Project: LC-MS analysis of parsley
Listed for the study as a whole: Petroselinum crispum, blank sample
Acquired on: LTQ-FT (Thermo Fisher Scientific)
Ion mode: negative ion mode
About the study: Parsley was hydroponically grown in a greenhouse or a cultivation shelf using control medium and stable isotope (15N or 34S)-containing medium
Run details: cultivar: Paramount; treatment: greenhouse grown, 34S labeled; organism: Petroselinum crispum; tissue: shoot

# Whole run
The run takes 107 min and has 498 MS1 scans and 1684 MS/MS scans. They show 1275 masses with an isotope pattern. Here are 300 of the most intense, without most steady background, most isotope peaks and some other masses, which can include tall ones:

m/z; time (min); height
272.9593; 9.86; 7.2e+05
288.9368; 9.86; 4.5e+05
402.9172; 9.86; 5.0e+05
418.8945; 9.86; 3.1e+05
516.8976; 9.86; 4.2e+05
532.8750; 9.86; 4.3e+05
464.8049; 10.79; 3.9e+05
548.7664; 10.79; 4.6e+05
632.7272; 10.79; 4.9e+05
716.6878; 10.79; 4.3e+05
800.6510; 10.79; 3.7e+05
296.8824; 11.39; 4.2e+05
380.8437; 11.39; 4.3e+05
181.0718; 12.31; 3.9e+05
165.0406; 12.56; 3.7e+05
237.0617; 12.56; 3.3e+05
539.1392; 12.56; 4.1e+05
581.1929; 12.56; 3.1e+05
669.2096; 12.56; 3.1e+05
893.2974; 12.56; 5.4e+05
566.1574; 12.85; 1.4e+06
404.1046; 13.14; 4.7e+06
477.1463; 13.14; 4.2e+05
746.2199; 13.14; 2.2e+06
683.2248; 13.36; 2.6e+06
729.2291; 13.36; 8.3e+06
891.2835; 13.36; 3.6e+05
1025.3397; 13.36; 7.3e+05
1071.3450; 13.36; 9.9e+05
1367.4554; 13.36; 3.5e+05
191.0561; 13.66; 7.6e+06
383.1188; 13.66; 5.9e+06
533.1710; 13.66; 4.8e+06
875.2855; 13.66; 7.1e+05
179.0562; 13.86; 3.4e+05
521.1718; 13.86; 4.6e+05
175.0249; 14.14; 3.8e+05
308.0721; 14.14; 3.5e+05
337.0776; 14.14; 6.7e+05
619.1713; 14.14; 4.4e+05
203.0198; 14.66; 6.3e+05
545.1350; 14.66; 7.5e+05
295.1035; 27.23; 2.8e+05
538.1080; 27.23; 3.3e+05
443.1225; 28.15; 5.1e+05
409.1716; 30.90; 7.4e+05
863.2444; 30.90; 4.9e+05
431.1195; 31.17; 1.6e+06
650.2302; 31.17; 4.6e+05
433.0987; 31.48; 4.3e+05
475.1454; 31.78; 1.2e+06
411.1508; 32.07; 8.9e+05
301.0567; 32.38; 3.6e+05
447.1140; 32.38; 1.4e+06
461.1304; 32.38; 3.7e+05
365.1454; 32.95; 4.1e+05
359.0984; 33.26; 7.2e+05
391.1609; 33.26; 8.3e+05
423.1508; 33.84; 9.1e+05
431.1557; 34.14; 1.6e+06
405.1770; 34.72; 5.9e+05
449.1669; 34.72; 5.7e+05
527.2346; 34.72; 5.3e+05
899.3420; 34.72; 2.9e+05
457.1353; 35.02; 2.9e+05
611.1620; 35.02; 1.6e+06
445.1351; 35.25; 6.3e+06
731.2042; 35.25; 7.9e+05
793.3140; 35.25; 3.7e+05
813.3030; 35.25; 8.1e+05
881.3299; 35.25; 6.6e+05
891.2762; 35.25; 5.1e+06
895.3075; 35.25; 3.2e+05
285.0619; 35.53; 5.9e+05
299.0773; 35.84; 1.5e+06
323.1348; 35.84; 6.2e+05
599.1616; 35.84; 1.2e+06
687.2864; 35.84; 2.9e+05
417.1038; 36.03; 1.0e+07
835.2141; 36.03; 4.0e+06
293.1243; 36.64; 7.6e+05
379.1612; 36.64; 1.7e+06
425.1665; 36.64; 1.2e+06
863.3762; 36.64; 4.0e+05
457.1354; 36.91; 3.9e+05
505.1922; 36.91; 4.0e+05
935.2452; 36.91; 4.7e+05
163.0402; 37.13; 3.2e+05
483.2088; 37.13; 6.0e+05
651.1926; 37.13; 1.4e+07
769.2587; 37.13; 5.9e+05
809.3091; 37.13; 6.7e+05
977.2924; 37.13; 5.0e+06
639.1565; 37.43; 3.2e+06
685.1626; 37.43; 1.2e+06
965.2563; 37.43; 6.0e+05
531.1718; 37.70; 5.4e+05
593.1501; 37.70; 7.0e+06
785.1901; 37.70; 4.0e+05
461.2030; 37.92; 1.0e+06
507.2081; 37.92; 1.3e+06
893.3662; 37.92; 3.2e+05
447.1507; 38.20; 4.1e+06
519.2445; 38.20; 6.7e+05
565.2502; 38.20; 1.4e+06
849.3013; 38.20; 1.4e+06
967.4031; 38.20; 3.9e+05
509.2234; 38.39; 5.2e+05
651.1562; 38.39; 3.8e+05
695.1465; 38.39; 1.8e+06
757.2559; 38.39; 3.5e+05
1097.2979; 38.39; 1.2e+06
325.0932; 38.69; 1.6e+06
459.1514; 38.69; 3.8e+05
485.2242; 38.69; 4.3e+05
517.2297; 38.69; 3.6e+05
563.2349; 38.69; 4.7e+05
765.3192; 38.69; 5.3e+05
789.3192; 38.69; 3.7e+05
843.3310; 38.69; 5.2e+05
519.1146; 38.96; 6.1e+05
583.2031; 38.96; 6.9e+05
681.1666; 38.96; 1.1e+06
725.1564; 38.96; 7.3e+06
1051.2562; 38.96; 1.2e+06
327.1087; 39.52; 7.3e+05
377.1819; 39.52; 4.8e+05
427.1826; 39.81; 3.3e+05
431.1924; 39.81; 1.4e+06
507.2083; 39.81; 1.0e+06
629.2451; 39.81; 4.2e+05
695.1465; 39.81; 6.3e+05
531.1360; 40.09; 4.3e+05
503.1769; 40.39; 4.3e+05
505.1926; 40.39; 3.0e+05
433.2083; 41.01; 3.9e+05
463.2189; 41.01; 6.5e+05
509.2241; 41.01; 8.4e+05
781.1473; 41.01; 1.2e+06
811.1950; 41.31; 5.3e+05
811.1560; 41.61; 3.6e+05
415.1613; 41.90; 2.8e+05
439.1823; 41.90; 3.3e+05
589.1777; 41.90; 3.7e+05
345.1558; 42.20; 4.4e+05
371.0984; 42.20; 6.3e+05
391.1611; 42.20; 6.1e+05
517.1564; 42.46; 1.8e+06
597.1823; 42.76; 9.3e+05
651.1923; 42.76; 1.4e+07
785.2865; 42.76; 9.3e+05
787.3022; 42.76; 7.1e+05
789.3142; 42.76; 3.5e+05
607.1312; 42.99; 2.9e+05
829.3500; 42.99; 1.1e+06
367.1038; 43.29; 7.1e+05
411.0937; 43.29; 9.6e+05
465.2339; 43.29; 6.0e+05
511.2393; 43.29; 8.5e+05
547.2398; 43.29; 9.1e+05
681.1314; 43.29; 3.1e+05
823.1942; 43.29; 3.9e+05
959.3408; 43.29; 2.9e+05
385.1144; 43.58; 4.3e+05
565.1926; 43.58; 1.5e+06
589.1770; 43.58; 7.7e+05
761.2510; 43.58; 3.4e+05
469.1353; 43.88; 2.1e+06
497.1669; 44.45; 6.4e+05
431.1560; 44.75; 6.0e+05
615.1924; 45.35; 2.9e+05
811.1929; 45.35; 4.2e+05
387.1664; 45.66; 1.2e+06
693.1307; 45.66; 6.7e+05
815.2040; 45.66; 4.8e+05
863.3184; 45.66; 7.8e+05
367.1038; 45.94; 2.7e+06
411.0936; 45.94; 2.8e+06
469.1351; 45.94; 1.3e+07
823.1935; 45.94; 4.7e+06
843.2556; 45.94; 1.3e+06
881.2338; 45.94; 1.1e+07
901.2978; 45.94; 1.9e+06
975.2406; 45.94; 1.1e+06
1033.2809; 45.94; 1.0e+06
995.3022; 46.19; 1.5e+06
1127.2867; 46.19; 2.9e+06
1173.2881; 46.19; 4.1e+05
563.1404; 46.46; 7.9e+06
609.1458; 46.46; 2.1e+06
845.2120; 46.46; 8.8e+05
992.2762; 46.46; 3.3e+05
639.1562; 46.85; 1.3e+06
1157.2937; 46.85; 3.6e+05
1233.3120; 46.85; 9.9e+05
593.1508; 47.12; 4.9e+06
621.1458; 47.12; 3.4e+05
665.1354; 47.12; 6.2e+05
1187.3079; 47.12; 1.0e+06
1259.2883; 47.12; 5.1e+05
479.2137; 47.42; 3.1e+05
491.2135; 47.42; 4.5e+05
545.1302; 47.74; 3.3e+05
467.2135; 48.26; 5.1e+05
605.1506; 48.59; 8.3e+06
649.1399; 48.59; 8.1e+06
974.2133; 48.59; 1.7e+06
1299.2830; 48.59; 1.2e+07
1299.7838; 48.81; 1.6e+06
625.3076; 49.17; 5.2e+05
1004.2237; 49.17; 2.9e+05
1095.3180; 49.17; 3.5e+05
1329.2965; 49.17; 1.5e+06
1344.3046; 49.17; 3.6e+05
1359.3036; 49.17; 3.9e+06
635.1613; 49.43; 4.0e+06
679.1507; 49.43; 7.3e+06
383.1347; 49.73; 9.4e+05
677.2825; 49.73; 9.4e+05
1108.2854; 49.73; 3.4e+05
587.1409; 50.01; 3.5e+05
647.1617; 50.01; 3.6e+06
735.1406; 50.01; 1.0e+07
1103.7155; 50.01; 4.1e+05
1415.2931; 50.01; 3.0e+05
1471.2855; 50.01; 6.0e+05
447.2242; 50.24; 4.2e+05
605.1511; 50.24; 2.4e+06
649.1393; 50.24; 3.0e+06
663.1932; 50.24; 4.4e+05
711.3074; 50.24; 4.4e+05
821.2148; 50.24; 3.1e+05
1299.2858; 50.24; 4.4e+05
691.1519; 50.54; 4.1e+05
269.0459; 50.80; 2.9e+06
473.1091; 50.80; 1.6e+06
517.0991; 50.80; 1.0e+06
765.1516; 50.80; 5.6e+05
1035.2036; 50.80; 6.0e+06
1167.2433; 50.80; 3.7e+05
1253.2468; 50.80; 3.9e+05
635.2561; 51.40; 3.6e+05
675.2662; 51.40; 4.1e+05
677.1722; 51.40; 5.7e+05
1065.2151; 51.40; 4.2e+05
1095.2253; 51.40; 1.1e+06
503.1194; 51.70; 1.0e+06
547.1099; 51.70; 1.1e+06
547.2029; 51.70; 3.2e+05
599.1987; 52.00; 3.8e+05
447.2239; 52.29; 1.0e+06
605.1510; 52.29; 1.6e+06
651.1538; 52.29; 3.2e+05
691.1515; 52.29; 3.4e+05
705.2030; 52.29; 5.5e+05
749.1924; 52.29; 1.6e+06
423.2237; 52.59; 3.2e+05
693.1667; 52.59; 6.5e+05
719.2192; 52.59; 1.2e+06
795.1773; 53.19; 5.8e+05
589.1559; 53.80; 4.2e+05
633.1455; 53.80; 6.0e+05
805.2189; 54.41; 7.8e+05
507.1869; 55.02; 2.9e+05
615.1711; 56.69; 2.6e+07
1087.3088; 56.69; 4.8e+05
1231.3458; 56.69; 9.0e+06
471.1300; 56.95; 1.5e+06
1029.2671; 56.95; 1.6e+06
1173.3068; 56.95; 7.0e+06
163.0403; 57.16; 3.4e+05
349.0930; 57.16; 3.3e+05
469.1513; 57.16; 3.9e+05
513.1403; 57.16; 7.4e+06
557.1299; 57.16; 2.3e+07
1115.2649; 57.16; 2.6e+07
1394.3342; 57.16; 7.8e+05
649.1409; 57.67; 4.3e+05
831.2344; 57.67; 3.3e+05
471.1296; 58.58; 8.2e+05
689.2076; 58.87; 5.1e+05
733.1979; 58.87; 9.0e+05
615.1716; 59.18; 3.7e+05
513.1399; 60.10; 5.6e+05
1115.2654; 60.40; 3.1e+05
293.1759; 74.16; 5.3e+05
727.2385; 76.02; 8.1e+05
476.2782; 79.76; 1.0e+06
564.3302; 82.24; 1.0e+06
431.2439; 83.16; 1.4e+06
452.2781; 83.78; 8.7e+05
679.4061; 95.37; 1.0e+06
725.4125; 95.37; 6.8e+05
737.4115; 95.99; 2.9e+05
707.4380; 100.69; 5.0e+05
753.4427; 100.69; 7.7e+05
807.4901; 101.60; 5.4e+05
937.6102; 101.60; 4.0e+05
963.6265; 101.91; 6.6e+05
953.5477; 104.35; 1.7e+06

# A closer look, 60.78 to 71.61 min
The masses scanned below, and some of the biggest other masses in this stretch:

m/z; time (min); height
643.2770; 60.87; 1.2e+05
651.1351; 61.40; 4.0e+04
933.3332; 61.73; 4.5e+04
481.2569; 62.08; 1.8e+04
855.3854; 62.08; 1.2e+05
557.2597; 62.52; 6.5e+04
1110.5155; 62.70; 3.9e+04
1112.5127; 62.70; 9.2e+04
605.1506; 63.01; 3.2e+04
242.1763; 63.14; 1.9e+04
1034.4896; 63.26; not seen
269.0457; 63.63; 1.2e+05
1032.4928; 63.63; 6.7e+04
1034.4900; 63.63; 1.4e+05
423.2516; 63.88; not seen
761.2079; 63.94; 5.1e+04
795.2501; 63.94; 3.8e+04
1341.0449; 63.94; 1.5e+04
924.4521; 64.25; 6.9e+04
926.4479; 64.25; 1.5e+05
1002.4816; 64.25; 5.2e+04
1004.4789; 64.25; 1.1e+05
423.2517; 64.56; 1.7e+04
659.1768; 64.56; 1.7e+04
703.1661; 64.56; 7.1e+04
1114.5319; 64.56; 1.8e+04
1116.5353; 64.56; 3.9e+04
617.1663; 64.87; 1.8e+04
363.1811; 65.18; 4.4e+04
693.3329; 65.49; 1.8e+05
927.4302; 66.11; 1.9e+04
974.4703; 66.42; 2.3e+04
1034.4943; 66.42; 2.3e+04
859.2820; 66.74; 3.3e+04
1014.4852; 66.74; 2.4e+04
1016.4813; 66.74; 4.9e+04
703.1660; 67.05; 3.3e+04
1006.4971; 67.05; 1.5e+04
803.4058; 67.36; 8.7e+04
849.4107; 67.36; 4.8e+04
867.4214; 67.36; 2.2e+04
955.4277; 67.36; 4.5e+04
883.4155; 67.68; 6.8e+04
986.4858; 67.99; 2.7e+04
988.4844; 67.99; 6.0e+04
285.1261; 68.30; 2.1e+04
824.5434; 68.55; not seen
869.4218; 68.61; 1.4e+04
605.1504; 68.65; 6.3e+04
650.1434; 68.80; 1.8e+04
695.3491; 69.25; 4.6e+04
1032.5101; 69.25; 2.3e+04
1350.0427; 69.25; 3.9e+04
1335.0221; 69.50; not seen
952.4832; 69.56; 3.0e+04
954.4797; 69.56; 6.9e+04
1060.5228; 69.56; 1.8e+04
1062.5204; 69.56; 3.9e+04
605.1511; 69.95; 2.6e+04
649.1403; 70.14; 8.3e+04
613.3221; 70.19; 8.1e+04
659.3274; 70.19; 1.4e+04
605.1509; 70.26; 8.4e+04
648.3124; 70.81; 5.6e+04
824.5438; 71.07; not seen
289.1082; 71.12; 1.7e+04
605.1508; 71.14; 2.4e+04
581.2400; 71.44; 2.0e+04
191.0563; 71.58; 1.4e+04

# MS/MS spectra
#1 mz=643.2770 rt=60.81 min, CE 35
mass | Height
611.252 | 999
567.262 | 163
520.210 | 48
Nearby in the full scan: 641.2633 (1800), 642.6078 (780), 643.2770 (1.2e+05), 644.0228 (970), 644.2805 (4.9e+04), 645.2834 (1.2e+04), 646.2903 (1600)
Likely formula C35H40N4O8 ([M-H]-, ion C35H39N4O8-). Confidence 0.78.
Peaks:
  520.210 C28H30N3O7-
  567.262 C33H35N4O5- (C2H4O3 lost)
  611.252 C34H35N4O7- (CH4O lost)
Possible structures for C35H40N4O8 [M-H]- (probability):
  0.27 C=CC1=C(C)C(Cc2[nH]c(C3c4[nH]c(Cc5[nH]c(C=O)c(C)c5CCO)c(C)c4C(=O)C3C(=O)OC)c(CCC(=O)O)c2C)NC1=O
  0.06 C=CC1=C(C)C(CC2=NC(=C3c4[nH]c(Cc5[nH]c(C=O)c(C)c5CCO)c(C)c4C(=O)C3C(=O)OC)C(CCC(=O)O)C2C)NC1=O
  0.03 C=CC1C(=O)NC(Cc2[nH]c(C3c4[nH]c(Cc5[nH]c(C=O)c(C)c5CCO)c(C)c4C(=O)C3C(=O)OC)c(CCC(=O)O)c2C)=C1C
  0.64 other

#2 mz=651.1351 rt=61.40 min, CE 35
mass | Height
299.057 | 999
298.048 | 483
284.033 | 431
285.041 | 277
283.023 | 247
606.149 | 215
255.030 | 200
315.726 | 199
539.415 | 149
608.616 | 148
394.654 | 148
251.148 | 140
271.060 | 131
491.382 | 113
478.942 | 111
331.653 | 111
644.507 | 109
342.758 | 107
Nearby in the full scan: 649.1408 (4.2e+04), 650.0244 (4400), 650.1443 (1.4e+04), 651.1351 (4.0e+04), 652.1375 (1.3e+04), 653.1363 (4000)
The ion is C32H27O15-. Confidence 0.91.
Peaks:
  284.033 C15H8O6-•
  285.041 C15H9O6-
  298.048 C16H10O6-•
  299.057 C16H11O6-

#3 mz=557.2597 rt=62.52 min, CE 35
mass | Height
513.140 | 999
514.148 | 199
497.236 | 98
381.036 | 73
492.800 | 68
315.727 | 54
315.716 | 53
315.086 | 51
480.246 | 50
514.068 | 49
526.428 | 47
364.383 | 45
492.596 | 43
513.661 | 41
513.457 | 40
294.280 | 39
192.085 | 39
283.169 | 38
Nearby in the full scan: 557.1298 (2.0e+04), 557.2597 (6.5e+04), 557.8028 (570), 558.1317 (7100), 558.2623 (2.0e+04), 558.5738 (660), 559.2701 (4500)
Best ion formula, uncertain: C27H41O12-. Some main peaks are unassigned, so the spectrum may be mixed.

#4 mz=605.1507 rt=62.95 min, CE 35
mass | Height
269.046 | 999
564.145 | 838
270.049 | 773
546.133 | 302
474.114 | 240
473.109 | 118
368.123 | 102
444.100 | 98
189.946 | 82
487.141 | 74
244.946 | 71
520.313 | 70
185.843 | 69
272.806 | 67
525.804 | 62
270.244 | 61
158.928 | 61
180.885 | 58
The ion is C28H29O15-. A better scan would help confirm this.

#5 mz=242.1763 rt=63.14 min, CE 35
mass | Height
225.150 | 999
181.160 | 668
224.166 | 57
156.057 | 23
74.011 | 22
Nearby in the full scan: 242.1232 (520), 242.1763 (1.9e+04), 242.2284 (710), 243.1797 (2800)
Best ion formula, uncertain: C13H24NO3-. The call may need more than this one scan. Confidence 0.79.
Peaks:
  181.160 C12H21O- (CH3NO2 lost)
  224.166 C13H22NO2- (H2O lost)
  225.150 C13H21O3- (NH3 lost)
Possible structures for C13H25NO3 [M-H]- (probability):
  0.14 13-amino-13-oxotridecanoic acid, NC(=O)CCCCCCCCCCCC(=O)O (in silico)
  0.86 other

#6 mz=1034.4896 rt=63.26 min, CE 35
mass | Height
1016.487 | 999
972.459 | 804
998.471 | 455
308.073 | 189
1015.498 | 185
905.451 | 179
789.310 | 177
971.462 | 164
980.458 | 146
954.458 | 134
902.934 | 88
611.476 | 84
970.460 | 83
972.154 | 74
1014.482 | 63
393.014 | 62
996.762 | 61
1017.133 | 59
Precursor loses 2 H2O to 998.471, 3 H2O to 980.458, C5H7NO3 to 905.451.

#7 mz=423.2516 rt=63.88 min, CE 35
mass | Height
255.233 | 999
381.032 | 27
Tentative formulas, best first: C20H40O7P- 0.72. If right, neutral C20H41O7P, [M-H]-.

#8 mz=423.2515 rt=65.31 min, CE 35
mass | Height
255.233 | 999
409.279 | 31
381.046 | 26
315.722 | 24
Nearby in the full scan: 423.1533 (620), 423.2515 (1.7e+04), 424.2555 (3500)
Tentative formulas, best first: C20H40O7P- 0.74. If right, neutral C20H41O7P, [M-H]-.

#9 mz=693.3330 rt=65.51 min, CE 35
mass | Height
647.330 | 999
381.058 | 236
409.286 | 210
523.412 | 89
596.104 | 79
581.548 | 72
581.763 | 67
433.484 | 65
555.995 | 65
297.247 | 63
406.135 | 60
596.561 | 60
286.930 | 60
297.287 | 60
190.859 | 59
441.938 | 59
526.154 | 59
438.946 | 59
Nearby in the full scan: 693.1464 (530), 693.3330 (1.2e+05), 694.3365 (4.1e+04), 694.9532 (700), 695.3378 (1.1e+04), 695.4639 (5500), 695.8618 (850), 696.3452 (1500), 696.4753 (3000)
Best ion formula, uncertain: C32H53O16-. Confidence 0.81.
Peaks:
  647.330 C31H51O14- (CH2O2 lost)

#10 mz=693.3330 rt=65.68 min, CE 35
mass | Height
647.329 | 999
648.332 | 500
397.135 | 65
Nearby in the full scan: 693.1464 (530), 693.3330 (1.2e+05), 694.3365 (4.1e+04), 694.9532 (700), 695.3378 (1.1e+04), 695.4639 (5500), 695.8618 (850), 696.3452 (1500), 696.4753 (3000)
Best ion formula, uncertain: C32H53O16-. Confidence 0.53.
Peaks:
  397.135 C15H25O12-
  647.329 C31H51O14- (CH2O2 lost)

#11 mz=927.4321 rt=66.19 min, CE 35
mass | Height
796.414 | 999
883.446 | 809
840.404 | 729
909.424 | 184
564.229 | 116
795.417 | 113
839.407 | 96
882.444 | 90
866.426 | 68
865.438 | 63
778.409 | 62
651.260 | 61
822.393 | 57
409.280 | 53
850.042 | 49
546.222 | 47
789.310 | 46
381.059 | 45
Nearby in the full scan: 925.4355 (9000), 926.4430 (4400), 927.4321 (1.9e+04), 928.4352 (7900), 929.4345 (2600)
Precursor loses H2O to 909.424, CO2 to 883.446.

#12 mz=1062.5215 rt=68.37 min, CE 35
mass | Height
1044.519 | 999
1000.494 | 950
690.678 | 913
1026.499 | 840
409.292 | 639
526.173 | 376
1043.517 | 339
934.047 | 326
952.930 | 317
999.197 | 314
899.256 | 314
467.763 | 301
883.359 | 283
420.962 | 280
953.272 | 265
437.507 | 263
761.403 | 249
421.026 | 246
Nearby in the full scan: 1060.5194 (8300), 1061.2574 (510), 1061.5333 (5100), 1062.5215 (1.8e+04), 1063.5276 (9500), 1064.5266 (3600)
Best ion formula, uncertain: C46H72N13O16-.

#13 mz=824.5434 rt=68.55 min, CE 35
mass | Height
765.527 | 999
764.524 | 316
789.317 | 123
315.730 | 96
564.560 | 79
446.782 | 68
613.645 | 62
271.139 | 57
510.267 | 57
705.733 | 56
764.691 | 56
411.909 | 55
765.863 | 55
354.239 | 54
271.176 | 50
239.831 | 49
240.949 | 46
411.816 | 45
The ion is C45H79NO10P-.

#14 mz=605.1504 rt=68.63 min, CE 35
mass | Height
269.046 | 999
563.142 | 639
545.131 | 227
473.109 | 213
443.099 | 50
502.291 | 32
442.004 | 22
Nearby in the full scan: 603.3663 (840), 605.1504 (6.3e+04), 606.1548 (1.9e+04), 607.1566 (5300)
The ion is C28H29O15-. Confidence 1.00.
Peaks:
  269.046 C15H9O5-
  443.099 C22H19O10-
  473.109 C23H21O11-
  545.131 C26H25O13- (C2H4O2 lost)
  563.142 C26H27O14- (C2H2O lost)

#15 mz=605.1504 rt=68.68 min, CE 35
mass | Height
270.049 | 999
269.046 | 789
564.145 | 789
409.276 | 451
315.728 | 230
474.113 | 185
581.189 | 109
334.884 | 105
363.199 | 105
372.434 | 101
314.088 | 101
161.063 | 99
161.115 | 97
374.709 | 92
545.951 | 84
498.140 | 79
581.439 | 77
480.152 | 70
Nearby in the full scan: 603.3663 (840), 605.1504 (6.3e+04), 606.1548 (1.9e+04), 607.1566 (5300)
Best ion formula, uncertain: C28H29O15-.

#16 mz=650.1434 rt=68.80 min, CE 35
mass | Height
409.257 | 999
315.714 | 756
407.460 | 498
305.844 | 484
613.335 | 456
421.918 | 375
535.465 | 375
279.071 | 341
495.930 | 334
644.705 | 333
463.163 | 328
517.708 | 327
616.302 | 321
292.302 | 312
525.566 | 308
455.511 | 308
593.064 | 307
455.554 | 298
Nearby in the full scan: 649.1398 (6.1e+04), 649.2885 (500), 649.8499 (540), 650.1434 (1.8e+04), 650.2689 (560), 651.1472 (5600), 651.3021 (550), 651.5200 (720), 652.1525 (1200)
Best ion formula, uncertain: C29H29O17-. The selected precursor is its M+1 isotope peak.

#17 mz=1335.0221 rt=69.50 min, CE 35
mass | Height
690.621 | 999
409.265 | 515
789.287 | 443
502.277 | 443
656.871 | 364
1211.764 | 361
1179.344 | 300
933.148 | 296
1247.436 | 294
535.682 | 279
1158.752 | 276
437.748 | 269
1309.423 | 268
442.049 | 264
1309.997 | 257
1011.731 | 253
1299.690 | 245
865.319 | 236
Best ion formula, uncertain: C81H141NO11P-. Some main peaks are unassigned, so the spectrum may be mixed.

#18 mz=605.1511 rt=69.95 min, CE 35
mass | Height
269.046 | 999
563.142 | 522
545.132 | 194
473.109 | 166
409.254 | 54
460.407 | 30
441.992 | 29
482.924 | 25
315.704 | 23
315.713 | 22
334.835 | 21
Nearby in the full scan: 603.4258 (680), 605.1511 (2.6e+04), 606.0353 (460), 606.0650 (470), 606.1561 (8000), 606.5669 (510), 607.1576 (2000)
The ion is C28H29O15-. Confidence 1.00.
Peaks:
  269.046 C15H9O5-
  473.109 C23H21O11-
  545.132 C26H25O13- (C2H4O2 lost)
  563.142 C26H27O14- (C2H2O lost)

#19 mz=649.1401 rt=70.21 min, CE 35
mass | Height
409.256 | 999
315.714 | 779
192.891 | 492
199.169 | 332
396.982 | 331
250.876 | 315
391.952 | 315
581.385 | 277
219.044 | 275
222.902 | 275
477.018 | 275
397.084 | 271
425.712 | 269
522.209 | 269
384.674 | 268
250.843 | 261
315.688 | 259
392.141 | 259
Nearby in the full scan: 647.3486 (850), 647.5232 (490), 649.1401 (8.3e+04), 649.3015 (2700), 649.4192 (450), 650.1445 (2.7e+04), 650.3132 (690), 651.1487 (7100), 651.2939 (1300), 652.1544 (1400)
Best ion formula, uncertain: C29H29O17-. Some main peaks are unassigned, so the spectrum may be mixed.

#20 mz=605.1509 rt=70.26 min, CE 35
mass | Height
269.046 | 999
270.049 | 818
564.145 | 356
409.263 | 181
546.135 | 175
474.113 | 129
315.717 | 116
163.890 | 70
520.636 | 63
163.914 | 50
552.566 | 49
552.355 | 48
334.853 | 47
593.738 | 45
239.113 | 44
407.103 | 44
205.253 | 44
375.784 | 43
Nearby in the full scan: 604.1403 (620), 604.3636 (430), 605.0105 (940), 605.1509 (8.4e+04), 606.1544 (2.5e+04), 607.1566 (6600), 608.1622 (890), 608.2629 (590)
The ion is C28H29O15-.

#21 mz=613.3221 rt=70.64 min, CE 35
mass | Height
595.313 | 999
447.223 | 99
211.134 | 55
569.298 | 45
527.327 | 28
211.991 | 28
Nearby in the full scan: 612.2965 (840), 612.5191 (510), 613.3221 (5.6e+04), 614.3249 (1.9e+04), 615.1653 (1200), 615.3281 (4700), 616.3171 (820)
Best ion formula, uncertain: C31H49O12-. A better scan would help confirm this. Confidence 0.74.
Peaks:
  211.134 C12H19O3-
  447.223 C21H35O10-
  569.298 C29H45O11- (C2H4O lost)
  595.313 C31H47O11- (H2O lost)

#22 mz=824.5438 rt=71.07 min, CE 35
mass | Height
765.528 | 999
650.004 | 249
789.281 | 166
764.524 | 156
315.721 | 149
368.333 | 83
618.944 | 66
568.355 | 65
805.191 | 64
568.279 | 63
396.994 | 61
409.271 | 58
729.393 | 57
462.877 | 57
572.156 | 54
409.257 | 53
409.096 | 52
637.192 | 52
Best ion formula, uncertain: C45H79NO10P-.

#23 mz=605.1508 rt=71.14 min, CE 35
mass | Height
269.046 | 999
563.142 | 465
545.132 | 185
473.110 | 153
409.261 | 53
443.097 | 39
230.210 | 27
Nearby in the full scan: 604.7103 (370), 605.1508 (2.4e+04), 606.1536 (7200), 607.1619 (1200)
The ion is C28H29O15-. Confidence 1.00.
Peaks:
  269.046 C15H9O5-
  473.110 C23H21O11-
  545.132 C26H25O13- (C2H4O2 lost)
  563.142 C26H27O14- (C2H2O lost)

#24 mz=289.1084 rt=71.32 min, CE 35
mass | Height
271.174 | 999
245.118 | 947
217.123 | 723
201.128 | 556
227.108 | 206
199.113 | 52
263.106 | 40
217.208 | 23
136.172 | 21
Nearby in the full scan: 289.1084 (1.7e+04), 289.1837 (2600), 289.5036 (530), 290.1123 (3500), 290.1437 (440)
Likely formula C16H18O5 ([M-H]-, ion C16H17O5-). Confidence 0.84.
Peaks:
  199.113 C14H15O- (C2H2O4 lost)
  201.128 C14H17O- (C2O4 lost)
  217.123 C14H17O2- (C2O3 lost)
  227.108 C15H15O2- (CH2O3 lost)
  245.118 C15H17O3- (CO2 lost)
Possible structures for C16H18O5 [M-H]- (probability):
  0.10 Yukonin, CC12CCCC3(C)C4=CC(=O)OC(O)C4=CC(OC1=O)C23
  0.04 C=C1C(=O)OC2C1CCCC1(C)OC13C=CC(=O)OC23C
  0.86 other

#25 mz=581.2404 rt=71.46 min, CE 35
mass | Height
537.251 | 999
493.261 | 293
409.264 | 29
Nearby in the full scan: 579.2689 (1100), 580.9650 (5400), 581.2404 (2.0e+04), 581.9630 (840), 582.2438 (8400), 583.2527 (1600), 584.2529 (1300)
Best ion formula, uncertain: C33H33N4O6-. Confidence 0.73.
Peaks:
  493.261 C31H33N4O2- (C2O4 lost)
  537.251 C32H33N4O4- (CO2 lost)

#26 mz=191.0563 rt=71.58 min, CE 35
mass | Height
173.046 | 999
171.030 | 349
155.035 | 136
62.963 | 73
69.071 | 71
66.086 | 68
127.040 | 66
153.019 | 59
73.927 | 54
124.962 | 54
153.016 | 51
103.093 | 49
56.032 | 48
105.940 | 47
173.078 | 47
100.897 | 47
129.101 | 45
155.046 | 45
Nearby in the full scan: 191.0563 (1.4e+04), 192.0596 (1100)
Likely formula C7H12O6 ([M-H]-, ion C7H11O6-). Confidence 0.90.
Peaks:
  69.071 C5H9-
  127.040 C6H7O3- (CH2O2 + H2O lost)
  155.035 C7H7O4- (2 H2O lost)
  173.046 C7H9O5- (H2O lost)
Possible structures for C7H12O6 [M-H]- (probability):
  0.32 Quinic acid, O=C(O)C1(O)CC(O)C(O)C(O)C1
  0.68 other

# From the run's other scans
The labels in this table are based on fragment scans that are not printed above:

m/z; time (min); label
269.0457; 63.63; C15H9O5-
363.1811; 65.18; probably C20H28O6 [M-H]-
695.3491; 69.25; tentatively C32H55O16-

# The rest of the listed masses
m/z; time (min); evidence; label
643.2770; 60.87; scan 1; probably C35H40N4O8 [M-H]-
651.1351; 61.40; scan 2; C32H27O15-
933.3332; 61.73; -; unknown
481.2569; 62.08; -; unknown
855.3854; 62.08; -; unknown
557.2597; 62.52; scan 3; tentatively C27H41O12- (the spectrum may be mixed)
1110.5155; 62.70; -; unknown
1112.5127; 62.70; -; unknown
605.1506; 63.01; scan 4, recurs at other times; probably C28H29O15- (perhaps background, or a peak's tail)
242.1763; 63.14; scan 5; tentatively C13H24NO3-
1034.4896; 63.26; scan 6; unknown
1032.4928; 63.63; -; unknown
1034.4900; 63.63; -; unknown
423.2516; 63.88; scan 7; unknown
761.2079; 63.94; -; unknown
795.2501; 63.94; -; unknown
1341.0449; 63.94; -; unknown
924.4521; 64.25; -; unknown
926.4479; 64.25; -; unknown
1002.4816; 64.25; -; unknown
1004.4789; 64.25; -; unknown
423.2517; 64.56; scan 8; unknown
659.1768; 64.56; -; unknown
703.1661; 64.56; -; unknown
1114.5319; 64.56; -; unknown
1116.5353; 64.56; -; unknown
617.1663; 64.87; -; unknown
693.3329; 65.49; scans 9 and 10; tentatively C32H53O16-
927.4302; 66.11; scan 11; unknown
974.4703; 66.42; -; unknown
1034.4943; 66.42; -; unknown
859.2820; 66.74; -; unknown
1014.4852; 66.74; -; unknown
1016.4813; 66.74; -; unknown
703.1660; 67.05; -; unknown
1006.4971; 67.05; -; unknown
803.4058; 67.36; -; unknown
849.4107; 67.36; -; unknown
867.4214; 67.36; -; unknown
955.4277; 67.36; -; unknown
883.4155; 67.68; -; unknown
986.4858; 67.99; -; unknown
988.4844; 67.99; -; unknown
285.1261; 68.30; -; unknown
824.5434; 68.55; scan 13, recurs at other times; probably C45H79NO10P- (not in the survey scan, so doubtful) (perhaps background, or a peak's tail)
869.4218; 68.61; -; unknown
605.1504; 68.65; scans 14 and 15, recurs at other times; C28H29O15- (perhaps background, or a peak's tail)
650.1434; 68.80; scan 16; perhaps an isotope peak of C29H29O17-
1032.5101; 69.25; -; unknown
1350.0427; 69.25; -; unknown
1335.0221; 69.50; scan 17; tentatively C81H141NO11P- (the spectrum may be mixed) (not in the survey scan, so doubtful)
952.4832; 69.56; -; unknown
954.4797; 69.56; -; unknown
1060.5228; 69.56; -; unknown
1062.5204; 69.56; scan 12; tentatively C46H72N13O16-
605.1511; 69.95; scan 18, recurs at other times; C28H29O15- (perhaps background, or a peak's tail)
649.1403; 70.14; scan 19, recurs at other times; tentatively C29H29O17- (the spectrum may be mixed) (perhaps background, or a peak's tail)
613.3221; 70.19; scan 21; tentatively C31H49O12-
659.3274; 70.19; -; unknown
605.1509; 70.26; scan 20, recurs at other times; probably C28H29O15- (perhaps background, or a peak's tail)
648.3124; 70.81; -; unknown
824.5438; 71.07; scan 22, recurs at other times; tentatively C45H79NO10P- (not in the survey scan, so doubtful) (perhaps background, or a peak's tail)
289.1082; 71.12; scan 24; probably C16H18O5 [M-H]-
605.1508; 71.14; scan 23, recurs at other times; C28H29O15- (perhaps background, or a peak's tail)
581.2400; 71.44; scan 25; tentatively C33H33N4O6-
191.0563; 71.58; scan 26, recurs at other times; probably C7H12O6 [M-H]- (perhaps background, or a peak's tail)